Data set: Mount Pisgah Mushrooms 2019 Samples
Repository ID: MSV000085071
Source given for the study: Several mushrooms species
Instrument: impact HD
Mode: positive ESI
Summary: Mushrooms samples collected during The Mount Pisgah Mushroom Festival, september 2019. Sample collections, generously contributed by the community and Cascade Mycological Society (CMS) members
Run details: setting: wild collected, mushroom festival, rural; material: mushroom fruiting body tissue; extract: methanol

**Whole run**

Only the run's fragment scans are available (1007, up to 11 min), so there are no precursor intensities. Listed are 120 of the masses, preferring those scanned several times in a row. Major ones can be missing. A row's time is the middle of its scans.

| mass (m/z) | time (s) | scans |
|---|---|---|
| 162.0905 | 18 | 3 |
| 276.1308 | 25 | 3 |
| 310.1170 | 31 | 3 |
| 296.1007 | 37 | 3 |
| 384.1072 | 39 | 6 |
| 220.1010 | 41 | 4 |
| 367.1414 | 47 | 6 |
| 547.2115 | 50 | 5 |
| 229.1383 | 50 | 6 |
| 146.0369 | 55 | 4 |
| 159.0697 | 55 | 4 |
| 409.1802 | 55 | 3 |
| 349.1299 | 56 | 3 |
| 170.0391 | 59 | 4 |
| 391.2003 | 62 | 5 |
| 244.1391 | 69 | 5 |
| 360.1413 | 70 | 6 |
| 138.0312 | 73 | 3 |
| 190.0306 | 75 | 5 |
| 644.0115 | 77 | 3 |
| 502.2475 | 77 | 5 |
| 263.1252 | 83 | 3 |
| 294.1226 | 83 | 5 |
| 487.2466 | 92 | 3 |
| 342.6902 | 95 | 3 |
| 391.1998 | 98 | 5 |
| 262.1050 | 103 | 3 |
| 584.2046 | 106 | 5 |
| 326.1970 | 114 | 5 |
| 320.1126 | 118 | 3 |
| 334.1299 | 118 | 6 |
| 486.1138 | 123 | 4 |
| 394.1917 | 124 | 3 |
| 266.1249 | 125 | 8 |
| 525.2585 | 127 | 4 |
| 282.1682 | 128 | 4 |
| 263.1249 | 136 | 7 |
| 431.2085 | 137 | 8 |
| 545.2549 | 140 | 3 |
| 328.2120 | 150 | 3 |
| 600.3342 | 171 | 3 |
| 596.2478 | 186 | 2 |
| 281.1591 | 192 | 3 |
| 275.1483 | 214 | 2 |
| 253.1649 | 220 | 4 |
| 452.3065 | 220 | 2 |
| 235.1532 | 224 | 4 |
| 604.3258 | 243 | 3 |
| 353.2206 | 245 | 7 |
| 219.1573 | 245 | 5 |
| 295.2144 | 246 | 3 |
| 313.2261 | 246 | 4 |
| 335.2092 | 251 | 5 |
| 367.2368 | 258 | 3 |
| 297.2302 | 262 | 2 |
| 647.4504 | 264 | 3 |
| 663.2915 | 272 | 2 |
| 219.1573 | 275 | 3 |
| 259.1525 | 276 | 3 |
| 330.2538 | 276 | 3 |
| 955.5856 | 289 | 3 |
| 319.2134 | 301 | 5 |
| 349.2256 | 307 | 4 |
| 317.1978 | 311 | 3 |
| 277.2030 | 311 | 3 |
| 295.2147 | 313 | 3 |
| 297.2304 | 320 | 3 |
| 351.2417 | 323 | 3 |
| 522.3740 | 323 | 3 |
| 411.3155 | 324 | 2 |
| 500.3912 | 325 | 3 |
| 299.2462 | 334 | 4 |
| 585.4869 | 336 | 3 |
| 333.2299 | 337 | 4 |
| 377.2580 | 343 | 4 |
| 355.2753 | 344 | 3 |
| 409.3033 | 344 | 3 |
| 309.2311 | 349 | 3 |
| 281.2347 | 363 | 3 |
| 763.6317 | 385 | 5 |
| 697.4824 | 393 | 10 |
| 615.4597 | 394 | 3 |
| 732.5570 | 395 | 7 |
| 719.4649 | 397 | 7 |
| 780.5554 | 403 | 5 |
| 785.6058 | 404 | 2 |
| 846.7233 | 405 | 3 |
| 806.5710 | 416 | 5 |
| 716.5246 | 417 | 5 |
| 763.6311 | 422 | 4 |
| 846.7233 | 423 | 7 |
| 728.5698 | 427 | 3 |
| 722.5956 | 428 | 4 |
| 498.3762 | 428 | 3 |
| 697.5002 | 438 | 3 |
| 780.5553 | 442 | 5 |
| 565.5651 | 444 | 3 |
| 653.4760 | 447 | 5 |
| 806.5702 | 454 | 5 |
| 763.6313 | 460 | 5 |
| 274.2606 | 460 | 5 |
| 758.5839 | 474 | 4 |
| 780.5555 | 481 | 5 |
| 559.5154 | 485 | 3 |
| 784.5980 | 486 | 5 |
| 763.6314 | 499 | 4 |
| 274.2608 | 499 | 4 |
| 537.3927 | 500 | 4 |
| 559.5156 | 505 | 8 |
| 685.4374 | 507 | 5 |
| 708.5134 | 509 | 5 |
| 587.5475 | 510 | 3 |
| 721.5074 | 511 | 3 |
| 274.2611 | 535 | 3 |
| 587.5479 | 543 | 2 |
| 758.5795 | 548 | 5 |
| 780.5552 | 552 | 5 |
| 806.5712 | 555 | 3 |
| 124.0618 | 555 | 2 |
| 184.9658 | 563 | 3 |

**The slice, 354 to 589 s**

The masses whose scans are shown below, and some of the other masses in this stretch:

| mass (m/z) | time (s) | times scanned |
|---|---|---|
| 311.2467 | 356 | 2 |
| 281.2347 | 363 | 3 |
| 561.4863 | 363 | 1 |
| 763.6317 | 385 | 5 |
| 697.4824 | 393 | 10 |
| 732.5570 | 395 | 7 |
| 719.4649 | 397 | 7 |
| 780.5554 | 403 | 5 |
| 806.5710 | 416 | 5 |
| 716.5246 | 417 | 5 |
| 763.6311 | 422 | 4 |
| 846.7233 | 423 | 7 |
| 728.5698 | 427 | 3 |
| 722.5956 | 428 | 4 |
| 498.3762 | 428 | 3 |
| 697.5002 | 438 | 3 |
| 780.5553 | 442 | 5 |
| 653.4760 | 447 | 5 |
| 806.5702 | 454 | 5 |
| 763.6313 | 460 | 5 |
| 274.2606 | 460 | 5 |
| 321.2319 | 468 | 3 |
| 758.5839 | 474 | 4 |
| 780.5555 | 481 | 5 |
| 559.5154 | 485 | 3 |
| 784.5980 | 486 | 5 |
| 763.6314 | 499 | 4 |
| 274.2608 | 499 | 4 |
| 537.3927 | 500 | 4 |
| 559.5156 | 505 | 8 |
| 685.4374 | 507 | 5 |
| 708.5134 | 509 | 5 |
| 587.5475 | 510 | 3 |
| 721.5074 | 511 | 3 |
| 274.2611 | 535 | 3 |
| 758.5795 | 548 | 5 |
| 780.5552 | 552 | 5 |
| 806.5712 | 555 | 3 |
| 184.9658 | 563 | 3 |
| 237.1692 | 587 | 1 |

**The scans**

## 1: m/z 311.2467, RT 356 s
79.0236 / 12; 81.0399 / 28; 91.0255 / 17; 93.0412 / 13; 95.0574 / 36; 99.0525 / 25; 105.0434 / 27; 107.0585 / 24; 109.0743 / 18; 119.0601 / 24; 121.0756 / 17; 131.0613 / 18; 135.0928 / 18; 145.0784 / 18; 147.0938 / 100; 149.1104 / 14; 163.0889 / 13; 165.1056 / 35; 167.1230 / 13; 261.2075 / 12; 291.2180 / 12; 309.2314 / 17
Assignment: Low-mass fragments fit 121.0756 C7H9N2+, 119.0601 C7H7N2+. No confident formula. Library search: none.

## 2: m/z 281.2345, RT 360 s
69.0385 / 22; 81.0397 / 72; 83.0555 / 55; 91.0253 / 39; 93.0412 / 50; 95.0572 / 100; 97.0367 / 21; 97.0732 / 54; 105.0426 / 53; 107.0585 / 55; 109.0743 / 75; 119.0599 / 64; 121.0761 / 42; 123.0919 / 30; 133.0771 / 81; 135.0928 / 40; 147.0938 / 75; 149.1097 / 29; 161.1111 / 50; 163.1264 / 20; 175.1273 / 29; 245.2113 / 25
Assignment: Low-mass fragments fit 123.0919 C7H11N2+, 121.0761 C7H9N2+. No confident formula. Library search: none.

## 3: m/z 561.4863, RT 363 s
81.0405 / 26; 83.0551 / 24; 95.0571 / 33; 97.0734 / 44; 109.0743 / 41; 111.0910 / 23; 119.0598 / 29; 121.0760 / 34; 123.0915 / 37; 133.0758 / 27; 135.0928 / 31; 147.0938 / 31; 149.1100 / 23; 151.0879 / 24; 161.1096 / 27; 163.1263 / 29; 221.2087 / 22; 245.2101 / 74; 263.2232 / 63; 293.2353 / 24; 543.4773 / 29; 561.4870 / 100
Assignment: Low-mass fragments fit 133.0758 C8H9N2+, 123.0915 C7H11N2+, 121.0760 C7H9N2+, 119.0598 C7H7N2+, 111.0910 C6H11N2+. No confident formula. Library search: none.

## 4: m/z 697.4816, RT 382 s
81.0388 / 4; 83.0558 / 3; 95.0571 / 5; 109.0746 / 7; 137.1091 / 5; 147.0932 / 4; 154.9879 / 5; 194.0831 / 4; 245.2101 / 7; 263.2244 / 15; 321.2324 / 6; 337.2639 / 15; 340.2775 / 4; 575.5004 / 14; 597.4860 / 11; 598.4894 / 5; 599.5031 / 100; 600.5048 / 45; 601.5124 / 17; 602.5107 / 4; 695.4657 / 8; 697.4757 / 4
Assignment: C39H70O8P+; most likely C39H69O8P as [M+H]+. No structure assigned. (p = 0.92).
Peaks: m/z 245.2101 C14H29O3+; m/z 575.5004 C37H67O4+; m/z 597.4860 C39H65O4+; m/z 599.5031 C39H67O4+ loss of H3PO4; m/z 697.4757 C39H70O8P+ (precursor)

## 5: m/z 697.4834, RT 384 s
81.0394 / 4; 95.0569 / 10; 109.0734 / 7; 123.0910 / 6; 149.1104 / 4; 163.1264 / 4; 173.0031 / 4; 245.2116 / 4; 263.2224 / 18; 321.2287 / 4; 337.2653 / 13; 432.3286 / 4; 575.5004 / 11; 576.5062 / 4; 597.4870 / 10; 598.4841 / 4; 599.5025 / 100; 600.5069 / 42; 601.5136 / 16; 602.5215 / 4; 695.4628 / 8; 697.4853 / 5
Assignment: C39H70O8P+; most likely C39H69O8P as [M+H]+. No structure assigned. (p = 0.93).
Peaks: m/z 245.2116 C14H29O3+; m/z 263.2224 C14H31O4+; m/z 575.5004 C37H67O4+; m/z 597.4870 C39H65O4+; m/z 599.5025 C39H67O4+ loss of H3PO4; m/z 697.4853 C39H70O8P+ (precursor)

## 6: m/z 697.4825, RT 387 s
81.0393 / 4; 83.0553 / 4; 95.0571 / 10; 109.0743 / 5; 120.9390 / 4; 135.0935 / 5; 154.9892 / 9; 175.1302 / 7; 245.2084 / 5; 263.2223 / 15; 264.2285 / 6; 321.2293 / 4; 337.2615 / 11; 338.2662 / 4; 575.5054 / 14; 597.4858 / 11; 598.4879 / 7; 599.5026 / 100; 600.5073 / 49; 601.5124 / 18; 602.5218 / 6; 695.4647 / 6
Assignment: C39H70O8P+; most likely C39H69O8P as [M+H]+. No structure assigned. (p = 0.93).
Peaks: m/z 154.9892 C6H4O3P+; m/z 263.2223 C14H31O4+; m/z 575.5054 C37H67O4+; m/z 597.4858 C39H65O4+; m/z 599.5026 C39H67O4+ loss of H3PO4

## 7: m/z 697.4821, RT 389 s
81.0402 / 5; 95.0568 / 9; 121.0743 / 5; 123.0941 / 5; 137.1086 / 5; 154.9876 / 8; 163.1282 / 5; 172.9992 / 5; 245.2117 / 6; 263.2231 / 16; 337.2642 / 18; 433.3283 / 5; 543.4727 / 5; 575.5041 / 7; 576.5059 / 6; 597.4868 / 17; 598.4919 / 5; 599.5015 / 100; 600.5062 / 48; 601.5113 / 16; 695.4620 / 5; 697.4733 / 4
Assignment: C39H70O8P+; most likely C39H69O8P as [M+H]+. No structure assigned. (p = 0.92).
Peaks: m/z 172.9992 C6H6O4P+; m/z 245.2117 C14H29O3+; m/z 263.2231 C14H31O4+; m/z 575.5041 C37H67O4+; m/z 597.4868 C39H65O4+; m/z 599.5015 C39H67O4+ loss of H3PO4; m/z 697.4733 C39H70O8P+ (precursor)

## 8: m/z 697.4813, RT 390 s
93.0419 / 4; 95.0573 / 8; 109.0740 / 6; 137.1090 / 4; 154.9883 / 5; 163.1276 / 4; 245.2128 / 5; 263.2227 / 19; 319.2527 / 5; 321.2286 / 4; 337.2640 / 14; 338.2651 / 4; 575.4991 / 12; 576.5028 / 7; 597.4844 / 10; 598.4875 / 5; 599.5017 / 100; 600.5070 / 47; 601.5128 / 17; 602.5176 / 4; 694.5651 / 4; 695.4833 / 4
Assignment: C39H70O8P+; most likely C39H69O8P as [M+H]+. No structure assigned. (p = 0.92).
Peaks: m/z 154.9883 C6H4O3P+; m/z 263.2227 C14H31O4+; m/z 597.4844 C39H65O4+; m/z 599.5017 C39H67O4+ loss of H3PO4

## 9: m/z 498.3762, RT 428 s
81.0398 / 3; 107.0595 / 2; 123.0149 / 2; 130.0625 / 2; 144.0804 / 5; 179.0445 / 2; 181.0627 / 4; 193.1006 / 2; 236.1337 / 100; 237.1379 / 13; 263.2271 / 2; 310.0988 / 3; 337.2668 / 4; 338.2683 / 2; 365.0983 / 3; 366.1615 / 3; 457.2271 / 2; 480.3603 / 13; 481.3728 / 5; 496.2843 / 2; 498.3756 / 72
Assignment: Best ion formula, uncertain: C35H48NO+. May be an in-source fragment. Much of the strong signal is not assigned to this ion.

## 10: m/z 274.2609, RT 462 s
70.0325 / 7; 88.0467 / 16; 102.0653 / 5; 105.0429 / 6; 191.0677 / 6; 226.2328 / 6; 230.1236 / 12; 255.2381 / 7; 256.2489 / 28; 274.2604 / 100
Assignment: Mass differences fit H2O to 256.2489. Low-mass fragments fit 102.0653 C3H8N3O+. No confident formula. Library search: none.

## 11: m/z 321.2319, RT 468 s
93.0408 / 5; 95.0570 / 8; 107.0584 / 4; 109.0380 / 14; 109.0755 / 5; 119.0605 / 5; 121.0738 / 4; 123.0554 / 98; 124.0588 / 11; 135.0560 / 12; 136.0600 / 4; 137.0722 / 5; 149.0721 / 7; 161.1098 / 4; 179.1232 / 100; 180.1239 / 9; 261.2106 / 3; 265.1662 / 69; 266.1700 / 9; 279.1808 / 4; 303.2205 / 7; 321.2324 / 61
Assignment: Low-mass fragments fit 119.0605 C7H7N2+, 109.0755 C6H9N2+. No confident formula. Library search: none.

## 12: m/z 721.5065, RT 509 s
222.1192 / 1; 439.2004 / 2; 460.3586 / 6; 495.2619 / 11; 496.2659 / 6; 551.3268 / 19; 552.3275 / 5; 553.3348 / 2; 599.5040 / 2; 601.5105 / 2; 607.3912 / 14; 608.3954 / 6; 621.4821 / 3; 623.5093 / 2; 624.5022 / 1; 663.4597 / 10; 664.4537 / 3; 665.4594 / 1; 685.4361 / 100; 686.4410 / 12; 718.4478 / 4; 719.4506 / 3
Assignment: Best ion formula, uncertain: C44H70N2O4P+. This ion alone may not settle the call. Much of the strong signal is not assigned to this ion.

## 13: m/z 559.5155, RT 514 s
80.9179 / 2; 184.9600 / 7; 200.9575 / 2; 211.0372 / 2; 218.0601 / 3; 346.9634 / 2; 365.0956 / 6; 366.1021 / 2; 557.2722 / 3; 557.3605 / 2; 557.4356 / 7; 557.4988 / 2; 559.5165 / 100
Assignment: Reads as inorganic or metal-containing ion. A better scan would help confirm this. (p = 0.78)

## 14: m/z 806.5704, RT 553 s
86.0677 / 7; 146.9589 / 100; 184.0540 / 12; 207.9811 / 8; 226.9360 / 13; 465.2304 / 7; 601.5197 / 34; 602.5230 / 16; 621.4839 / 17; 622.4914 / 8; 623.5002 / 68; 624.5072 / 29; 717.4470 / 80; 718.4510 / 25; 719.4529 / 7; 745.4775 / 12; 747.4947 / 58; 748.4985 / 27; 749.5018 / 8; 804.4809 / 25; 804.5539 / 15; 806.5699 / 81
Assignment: Best ion formula, uncertain: C46H81NO8P+.

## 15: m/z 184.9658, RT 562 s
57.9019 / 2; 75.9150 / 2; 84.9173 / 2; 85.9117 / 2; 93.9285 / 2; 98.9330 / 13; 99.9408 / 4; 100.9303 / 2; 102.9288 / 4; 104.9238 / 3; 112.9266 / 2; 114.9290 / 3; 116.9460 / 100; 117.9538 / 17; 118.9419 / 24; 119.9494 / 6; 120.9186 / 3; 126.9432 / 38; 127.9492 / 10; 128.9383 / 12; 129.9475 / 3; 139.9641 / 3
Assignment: Reads as inorganic or metal-containing ion. (p = 0.80)

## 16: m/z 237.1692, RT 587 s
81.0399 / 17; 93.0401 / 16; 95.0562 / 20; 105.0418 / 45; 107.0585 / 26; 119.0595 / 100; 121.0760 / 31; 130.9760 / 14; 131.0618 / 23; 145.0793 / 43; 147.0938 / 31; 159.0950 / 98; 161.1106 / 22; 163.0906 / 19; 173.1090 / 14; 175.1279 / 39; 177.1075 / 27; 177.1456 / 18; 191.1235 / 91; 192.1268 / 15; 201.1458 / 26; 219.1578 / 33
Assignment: Mass differences fit H2O to 219.1578. Low-mass fragments fit 121.0760 C7H9N2+, 119.0595 C7H7N2+. No confident formula. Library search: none.

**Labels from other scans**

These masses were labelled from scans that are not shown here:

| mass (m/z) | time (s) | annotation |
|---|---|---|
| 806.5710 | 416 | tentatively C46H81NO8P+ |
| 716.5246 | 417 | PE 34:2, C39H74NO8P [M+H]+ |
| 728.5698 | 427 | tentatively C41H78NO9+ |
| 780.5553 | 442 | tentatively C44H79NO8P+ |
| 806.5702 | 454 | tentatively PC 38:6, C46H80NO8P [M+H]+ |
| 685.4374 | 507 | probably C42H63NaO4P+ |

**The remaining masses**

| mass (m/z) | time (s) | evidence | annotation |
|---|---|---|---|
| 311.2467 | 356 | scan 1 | no label |
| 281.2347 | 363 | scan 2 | no label |
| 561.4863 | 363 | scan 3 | no label |
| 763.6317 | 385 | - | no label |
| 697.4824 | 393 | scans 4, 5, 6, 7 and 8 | probably C39H69O8P [M+H]+ |
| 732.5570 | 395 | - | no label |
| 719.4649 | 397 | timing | probably [M+Na]+ of the molecule that gives 697.4824 (C39H69O8P) |
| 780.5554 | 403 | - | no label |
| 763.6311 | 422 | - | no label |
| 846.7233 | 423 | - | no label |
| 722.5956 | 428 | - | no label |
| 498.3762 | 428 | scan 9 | tentatively C35H48NO+ (the spectrum may be mixed) |
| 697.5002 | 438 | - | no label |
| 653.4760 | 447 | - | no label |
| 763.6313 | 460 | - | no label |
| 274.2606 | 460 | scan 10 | no label |
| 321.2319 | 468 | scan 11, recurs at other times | no label (perhaps background, or a peak's tail) |
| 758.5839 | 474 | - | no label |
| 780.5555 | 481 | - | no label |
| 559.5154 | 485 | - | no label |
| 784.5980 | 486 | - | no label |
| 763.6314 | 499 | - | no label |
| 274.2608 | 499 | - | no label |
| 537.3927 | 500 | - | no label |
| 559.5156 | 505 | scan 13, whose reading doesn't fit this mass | no label |
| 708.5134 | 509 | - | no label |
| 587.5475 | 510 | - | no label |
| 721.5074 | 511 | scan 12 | tentatively C44H70N2O4P+ (the spectrum may be mixed) |
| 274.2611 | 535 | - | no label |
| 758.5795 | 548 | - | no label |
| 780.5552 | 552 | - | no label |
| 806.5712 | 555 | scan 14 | tentatively C46H81NO8P+ |
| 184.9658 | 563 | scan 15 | probably an inorganic or metal-containing ion |
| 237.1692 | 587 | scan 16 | no label |

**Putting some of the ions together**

- At 393 s, 2 masses probably come from one molecule, C39H69O8P: 697.4824 [M+H]+ and 719.4649 [M+Na]+.